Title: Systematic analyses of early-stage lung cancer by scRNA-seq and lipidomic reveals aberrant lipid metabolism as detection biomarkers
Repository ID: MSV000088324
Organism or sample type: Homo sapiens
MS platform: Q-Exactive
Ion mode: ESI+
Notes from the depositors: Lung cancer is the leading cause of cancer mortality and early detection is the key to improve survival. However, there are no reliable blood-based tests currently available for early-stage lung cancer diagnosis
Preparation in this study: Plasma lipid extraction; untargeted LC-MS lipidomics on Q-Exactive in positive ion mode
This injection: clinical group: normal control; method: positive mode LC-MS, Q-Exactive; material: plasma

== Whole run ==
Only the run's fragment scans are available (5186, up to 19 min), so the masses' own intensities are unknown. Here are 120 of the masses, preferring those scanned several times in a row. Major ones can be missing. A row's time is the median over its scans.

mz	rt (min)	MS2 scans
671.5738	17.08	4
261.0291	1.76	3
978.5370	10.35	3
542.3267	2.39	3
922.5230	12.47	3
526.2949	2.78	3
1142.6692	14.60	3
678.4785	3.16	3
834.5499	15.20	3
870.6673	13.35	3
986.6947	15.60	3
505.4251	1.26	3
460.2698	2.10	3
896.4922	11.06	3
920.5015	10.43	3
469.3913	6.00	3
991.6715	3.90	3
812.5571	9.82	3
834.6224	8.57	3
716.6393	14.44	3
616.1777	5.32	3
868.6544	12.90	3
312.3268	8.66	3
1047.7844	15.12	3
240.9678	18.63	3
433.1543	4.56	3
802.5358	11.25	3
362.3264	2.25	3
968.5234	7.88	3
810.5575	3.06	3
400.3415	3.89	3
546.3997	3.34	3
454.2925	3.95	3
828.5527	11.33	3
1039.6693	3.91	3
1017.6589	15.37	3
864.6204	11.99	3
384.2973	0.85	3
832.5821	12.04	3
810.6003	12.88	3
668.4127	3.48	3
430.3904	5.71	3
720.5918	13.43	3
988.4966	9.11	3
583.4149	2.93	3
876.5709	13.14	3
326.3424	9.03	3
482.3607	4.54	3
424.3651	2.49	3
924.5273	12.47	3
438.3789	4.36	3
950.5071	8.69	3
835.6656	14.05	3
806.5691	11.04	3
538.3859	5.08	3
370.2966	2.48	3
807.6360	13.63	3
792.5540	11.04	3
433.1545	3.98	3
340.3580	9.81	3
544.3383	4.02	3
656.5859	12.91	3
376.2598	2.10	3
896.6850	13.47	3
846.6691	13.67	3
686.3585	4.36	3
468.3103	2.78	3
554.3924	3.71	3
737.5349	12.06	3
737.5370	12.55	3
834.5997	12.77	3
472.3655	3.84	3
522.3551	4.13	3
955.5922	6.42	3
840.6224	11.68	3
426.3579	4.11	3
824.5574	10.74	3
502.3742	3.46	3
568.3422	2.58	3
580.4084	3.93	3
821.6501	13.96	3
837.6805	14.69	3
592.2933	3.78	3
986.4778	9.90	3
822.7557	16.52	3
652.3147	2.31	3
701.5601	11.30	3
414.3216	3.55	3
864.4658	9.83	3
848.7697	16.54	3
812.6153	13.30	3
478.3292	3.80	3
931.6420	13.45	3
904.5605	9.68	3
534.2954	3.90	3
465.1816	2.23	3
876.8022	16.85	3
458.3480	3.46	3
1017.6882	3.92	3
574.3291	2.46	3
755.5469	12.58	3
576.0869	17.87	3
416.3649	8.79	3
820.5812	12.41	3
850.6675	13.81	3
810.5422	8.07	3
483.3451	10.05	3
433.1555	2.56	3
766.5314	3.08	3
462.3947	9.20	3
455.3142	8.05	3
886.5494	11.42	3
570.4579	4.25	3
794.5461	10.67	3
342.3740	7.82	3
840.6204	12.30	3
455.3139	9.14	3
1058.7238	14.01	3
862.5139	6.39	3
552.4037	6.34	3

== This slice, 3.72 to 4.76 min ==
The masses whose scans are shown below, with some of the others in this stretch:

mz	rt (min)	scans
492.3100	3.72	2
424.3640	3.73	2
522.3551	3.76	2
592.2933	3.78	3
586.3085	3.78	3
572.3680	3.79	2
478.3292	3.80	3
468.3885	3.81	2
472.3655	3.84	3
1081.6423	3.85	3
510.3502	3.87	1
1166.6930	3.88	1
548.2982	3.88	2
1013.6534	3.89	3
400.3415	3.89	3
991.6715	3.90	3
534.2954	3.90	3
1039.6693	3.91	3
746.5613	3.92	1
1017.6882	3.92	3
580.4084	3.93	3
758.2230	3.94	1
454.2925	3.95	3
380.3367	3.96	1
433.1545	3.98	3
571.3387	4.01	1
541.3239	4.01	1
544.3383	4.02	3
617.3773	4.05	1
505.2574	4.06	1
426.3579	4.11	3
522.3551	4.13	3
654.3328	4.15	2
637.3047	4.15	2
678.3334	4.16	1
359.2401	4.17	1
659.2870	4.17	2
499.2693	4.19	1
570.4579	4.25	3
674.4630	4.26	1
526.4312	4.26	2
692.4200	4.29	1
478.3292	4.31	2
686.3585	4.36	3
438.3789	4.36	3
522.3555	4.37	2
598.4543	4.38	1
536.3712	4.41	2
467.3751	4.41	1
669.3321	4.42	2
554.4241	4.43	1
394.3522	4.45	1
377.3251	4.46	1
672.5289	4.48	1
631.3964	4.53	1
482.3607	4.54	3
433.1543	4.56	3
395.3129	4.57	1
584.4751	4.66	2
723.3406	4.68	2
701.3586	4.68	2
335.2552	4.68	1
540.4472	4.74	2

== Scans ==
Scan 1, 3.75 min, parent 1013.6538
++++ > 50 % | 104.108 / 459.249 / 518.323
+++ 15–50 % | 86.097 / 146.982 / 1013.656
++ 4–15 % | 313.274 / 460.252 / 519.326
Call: Ion formula C48H100N2NaO14P2+; adduct and structure open. Likely class: Glycerophospholipids.
Peak assignments: 86.097 C5H12N+; 104.108 C5H14NO+; 1013.656 C48H100N2NaO14P2+ precursor

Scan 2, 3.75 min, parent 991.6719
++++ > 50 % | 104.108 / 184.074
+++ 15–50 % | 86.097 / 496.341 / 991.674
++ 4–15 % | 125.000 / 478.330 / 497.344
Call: Ion formula C48H101N2O14P2+; adduct and structure open. Likely class: Glycerophospholipids.
Peak assignments: 86.097 C5H12N+; 104.108 C5H14NO+; 184.074 C5H15NO4P+; 496.341 C24H51NO7P+; 991.674 C48H101N2O14P2+ precursor

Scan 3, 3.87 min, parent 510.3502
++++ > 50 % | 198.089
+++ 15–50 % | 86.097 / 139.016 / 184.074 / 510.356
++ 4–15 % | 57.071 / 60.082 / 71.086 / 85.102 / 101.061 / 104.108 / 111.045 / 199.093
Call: Ion formula probably C25H53NO7P+.
Ranked candidates for C25H53NO7P [M]+: 0.33 CCCCCCCCCCCCCCCC(=O)OCC(O)COP(=O)(OC)OCC[N+](C)(C)C; 0.67 other
Peak assignments: 57.071 C4H9+; 60.082 C3H10N+; 71.086 C5H11+; 85.102 C6H13+; 86.097 C5H12N+; 101.061 C5H9O2+; 104.108 C5H14NO+; 111.045 C6H7O2+; 139.016 C3H8O4P+; 184.074 C5H15NO4P+; 198.089 C6H17NO4P+; 510.356 C25H53NO7P+ precursor

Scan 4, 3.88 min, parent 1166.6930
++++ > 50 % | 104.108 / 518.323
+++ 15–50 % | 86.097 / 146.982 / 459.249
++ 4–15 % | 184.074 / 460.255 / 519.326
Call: Fragments with one fitting formula: 104.108 C5H14NO+, 86.097 C5H12N+.

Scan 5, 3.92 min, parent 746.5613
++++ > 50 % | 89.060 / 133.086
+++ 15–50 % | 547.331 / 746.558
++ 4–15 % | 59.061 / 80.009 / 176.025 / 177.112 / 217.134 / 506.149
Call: Ion formula probably C37H80NO13+. Likely class: Organooxygen compounds.
Ranked candidates for C37H76O13 [M+NH4]+: 0.16 CCCCCCCCCCCCCOCCOCCOCCOCCOCCOCCOCCOCCOCCOCCOCCOCCO; 0.06 CCCCCCCCCCCC(C)OCCOCCOCCOCCOCCOCCOCCOCCOCCOCCOCCOCCO (in silico); 0.78 other
Peak assignments: 89.060 C4H9O2+; 133.086 C6H13O3+; 177.112 C8H17O4+; 547.331 C24H51O13+

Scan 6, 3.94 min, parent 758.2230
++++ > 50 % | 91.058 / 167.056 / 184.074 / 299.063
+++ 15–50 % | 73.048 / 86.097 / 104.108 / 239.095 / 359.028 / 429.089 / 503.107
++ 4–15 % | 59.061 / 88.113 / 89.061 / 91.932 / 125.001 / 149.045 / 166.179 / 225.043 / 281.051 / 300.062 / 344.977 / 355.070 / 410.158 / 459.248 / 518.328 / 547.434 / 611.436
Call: Likely siloxane background ion.

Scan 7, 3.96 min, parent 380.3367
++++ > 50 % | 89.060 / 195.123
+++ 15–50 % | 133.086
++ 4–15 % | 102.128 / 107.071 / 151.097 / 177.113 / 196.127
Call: [M+NH4]+ of C20H42O5; a weak lead is 3,6,9,12-Tetraoxatetracosan-1-ol, CCCCCCCCCCCCOCCOCCOCCOCCO or something close to it. Likely class: Organooxygen compounds.
Peak assignments: 107.071 C4H11O3+; 151.097 C6H15O4+; 195.123 C8H19O5+

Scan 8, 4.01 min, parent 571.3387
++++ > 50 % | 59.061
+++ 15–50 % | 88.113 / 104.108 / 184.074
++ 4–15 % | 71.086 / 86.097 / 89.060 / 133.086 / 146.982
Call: Fragments with one fitting formula: 104.108 C5H14NO+, 89.060 C4H9O2+, 88.113 C5H14N+, 86.097 C5H12N+, 59.061 C2H7N2+.

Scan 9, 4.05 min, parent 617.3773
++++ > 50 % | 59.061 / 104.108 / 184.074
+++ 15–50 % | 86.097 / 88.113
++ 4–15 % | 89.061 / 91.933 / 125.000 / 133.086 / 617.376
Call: Fragments with one fitting formula: 104.108 C5H14NO+, 89.061 C4H9O2+, 88.113 C5H14N+, 86.097 C5H12N+, 59.061 C2H7N2+.

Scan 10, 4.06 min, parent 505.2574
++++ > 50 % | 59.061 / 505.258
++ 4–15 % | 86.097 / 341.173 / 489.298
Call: Ranked ion formulas (unconfirmed): C27H38KN4O3+ 0.76. If right, neutral C27H38N4O3, [M+K]+. Assuming C27H38KN4O3+: assigned product ions: 86.097 C5H12N+, 59.061 C2H7N2+.

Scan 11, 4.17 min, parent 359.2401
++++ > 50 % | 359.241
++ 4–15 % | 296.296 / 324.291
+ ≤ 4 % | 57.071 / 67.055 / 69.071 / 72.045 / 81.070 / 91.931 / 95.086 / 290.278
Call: Ion formula C17H36NaO6+; adduct and structure open. This ion alone may not settle the call.

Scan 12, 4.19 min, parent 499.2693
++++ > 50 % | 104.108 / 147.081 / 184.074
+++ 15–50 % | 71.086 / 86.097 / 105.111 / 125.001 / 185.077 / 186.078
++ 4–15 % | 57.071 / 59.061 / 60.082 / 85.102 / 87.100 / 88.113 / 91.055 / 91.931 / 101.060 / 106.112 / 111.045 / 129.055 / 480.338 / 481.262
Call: Fragments with one fitting formula: 104.108 C5H14NO+, 86.097 C5H12N+, 85.102 C6H13+, 71.086 C5H11+, 60.082 C3H10N+, 59.061 C2H7N2+, 57.071 C4H9+.

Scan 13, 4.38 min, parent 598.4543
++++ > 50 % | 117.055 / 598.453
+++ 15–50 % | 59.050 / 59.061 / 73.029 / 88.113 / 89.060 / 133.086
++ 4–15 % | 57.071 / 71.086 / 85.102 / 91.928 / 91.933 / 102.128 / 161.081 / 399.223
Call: Ion formula probably C30H64NO10+.
Peak assignments: 57.071 C4H9+; 59.050 C3H7O+; 71.086 C5H11+; 73.029 C3H5O2+; 85.102 C6H13+; 89.060 C4H9O2+; 117.055 C5H9O3+; 133.086 C6H13O3+; 161.081 C7H13O4+; 399.223 C17H35O10+; 598.453 C30H64NO10+ precursor

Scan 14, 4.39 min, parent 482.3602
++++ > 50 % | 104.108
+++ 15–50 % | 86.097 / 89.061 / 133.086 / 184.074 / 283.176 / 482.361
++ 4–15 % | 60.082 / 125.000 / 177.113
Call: A weak lead: LPC O-16:0, C24H52NO6P, [M+H]+.
Peak assignments: 60.082 C3H10N+; 86.097 C5H12N+; 104.108 C5H14NO+; 125.000 C2H6O4P+; 184.074 C5H15NO4P+; 482.361 C24H53NO6P+ precursor

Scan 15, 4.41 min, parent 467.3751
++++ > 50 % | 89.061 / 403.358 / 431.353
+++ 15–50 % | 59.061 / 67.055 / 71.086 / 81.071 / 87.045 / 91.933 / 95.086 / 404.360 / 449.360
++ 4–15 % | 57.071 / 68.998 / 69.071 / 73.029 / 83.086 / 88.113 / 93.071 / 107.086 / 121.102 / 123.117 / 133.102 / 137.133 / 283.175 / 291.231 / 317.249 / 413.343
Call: Ion formula probably C28H51O5+. This scan alone may not settle the call.
Peak assignments: 57.071 C4H9+; 67.055 C5H7+; 68.998 C3HO2+; 69.071 C5H9+; 71.086 C5H11+; 73.029 C3H5O2+; 81.071 C6H9+; 83.086 C6H11+; 87.045 C4H7O2+; 93.071 C7H9+; 95.086 C7H11+; 107.086 C8H11+; 121.102 C9H13+; 123.117 C9H15+; 133.102 C10H13+; 137.133 C10H17+; 291.231 C19H31O2+; 403.358 C27H47O2+; 413.343 C28H45O2+; 431.353 C28H47O3+

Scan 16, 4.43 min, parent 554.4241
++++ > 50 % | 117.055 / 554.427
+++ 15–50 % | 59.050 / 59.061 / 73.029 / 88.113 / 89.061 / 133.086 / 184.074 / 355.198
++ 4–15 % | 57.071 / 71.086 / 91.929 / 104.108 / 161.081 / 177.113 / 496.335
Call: Ion formula probably C28H60NO9+.
Peak assignments: 57.071 C4H9+; 59.050 C3H7O+; 71.086 C5H11+; 73.029 C3H5O2+; 89.061 C4H9O2+; 117.055 C5H9O3+; 133.086 C6H13O3+; 161.081 C7H13O4+; 177.113 C8H17O4+; 355.198 C15H31O9+; 554.427 C28H60NO9+ precursor

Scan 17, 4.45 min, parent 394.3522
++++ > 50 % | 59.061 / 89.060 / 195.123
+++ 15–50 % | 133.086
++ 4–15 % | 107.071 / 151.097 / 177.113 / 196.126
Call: Ion C21H48NO5+, likely [M+NH4]+ of C21H44O5; structure open. Likely class: Organooxygen compounds.
Ranked candidates for C21H44O5 [M+NH4]+: 0.31 2-[2-[2-(2-tridecoxyethoxy)ethoxy]ethoxy]ethanol, CCCCCCCCCCCCCOCCOCCOCCOCCO; 0.03 CCCCCCCCCCCC(C)OCCOCCOCCOCCO (in silico); 0.66 other
Peak assignments: 107.071 C4H11O3+; 151.097 C6H15O4+; 195.123 C8H19O5+

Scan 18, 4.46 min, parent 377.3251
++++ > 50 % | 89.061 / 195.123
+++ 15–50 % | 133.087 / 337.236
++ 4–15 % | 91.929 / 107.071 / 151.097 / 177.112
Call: Comes out with scan 17, and the two masses fit one molecule, C21H44O5, as [M+NH4]+ there and [M+H]+ here. [M+H]+ of C21H44O5; a weak lead is 2-[2-[2-(2-tridecoxyethoxy)ethoxy]ethoxy]ethanol, CCCCCCCCCCCCCOCCOCCOCCOCCO or something close to it. Likely class: Organooxygen compounds.
Peak assignments: 107.071 C4H11O3+; 151.097 C6H15O4+; 195.123 C8H19O5+

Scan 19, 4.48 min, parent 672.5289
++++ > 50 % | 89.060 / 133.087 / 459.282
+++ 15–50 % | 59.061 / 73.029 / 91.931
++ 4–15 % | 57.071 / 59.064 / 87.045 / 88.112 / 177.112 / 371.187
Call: Fragments with one fitting formula: 89.060 C4H9O2+, 87.045 C4H7O2+, 73.029 C3H5O2+, 59.061 C2H7N2+, 57.071 C4H9+.

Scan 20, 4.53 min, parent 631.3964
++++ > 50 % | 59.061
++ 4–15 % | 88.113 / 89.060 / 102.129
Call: Fragments with one fitting formula: 102.129 C6H16N+, 89.060 C4H9O2+, 88.113 C5H14N+, 59.061 C2H7N2+.

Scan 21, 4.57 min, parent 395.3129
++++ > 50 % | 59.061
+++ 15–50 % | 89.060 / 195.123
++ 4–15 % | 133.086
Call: Ion formula probably C19H43N2O6+. This ion alone may not settle the call.
Peak assignments: 59.061 C2H7N2+; 89.060 C4H9O2+; 133.086 C6H13O3+; 195.123 C8H19O5+

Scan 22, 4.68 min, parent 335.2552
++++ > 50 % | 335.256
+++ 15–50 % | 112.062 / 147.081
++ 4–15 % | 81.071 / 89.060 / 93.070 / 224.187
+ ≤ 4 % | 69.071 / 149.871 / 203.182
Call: Ion formula C19H36NaO3+; adduct and structure open. This ion alone may not settle the call.

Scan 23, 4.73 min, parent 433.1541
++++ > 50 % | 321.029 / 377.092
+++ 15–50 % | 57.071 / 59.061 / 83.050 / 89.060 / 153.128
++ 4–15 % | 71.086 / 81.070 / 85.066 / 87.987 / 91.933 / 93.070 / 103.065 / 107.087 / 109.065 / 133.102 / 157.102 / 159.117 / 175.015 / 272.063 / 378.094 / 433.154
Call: Ranked ion formulas (unconfirmed): C20H25N4O5S+ 0.16. Neutral losses: C4H8 to 377.092. Fragments with one fitting formula: 157.102 C12H13+, 107.087 C8H11+, 93.070 C7H9+, 89.060 C4H9O2+, 81.070 C6H9+, 71.086 C5H11+, 59.061 C2H7N2+, 57.071 C4H9+.

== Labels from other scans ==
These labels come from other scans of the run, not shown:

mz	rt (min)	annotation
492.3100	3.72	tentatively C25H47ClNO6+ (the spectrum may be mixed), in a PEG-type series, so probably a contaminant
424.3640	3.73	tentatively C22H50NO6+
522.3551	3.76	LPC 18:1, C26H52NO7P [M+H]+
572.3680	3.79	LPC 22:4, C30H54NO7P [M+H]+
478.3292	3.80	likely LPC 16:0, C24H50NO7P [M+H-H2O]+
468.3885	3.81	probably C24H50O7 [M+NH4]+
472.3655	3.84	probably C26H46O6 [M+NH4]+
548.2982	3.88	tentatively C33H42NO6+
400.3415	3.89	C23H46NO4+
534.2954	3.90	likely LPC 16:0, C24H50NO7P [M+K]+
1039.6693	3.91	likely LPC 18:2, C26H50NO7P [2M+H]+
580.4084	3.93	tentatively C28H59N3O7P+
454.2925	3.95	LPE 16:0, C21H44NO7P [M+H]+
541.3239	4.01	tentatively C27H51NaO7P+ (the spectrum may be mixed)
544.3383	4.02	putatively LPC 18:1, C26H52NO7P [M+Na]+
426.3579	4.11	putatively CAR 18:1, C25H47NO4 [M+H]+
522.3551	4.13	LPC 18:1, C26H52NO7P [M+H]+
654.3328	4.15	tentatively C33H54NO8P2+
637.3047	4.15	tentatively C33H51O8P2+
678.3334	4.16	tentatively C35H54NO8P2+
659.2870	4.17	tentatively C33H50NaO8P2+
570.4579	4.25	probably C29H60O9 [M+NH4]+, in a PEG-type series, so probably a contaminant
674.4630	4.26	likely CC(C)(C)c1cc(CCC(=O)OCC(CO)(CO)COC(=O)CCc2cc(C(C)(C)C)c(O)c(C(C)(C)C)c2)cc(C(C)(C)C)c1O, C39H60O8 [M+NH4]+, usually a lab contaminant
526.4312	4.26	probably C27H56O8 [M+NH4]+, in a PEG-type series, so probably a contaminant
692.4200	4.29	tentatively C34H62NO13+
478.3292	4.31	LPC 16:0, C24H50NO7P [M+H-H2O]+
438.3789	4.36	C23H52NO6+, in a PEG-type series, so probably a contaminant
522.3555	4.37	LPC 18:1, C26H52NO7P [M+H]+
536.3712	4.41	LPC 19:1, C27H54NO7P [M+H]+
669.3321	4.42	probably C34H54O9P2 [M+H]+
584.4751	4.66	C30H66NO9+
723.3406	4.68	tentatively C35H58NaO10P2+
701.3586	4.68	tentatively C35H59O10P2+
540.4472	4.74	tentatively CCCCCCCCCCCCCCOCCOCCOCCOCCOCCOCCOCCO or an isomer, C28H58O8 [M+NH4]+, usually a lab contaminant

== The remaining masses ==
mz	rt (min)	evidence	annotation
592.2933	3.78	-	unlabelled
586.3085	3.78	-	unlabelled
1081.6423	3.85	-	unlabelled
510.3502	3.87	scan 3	tentatively C25H53NO7P+
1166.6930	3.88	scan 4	unlabelled
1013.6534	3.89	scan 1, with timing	probably [2M+Na]+ of the molecule that gives 534.2954 (likely LPC 16:0)
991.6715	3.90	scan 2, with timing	probably [2M+H]+ of the molecule that gives 534.2954 (likely LPC 16:0)
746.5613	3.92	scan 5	tentatively C37H80NO13+
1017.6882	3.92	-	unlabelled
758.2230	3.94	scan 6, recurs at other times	probably a siloxane background ion (perhaps background, or a peak's tail)
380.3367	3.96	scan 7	tentatively 3,6,9,12-Tetraoxatetracosan-1-ol or an isomer, C20H42O5 [M+NH4]+, usually a lab contaminant
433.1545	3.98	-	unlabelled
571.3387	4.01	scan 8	unlabelled
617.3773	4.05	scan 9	unlabelled
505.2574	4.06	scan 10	unlabelled
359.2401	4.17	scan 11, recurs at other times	probably C17H36NaO6+ (perhaps background, or a peak's tail)
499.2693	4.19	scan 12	unlabelled
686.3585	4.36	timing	probably [M+NH4]+ of the molecule that gives 669.3321 (C34H54O9P2)
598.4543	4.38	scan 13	tentatively C30H64NO10+
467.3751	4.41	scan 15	tentatively C28H51O5+
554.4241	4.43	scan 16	tentatively C28H60NO9+
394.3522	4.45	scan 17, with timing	probably [M+NH4]+ of the molecule that gives 377.3251 (C21H44O5), usually a lab contaminant
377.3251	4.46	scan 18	tentatively 2-[2-[2-(2-tridecoxyethoxy)ethoxy]ethoxy]ethanol or an isomer, C21H44O5 [M+H]+, usually a lab contaminant
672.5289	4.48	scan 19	unlabelled
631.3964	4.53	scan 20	unlabelled
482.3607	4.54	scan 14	tentatively LPC O-16:0, C24H52NO6P [M+H]+
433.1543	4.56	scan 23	unlabelled
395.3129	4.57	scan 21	tentatively C19H43N2O6+
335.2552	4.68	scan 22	probably C19H36NaO3+

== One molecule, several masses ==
- At 3.90 min, 3 masses probably come from one molecule, likely LPC 16:0 (C24H50NO7P): 534.2954 [M+K]+, 991.6715 [2M+H]+ and 1013.6534 [2M+Na]+.
- At 4.42 min, 2 masses probably come from one molecule, C34H54O9P2: 669.3321 [M+H]+ and 686.3585 [M+NH4]+.
- At 4.46 min, 2 masses probably come from one molecule, tentatively 2-[2-[2-(2-tridecoxyethoxy)ethoxy]ethoxy]ethanol or an isomer (C21H44O5), usually a lab contaminant: 377.3251 [M+H]+ and 394.3522 [M+NH4]+.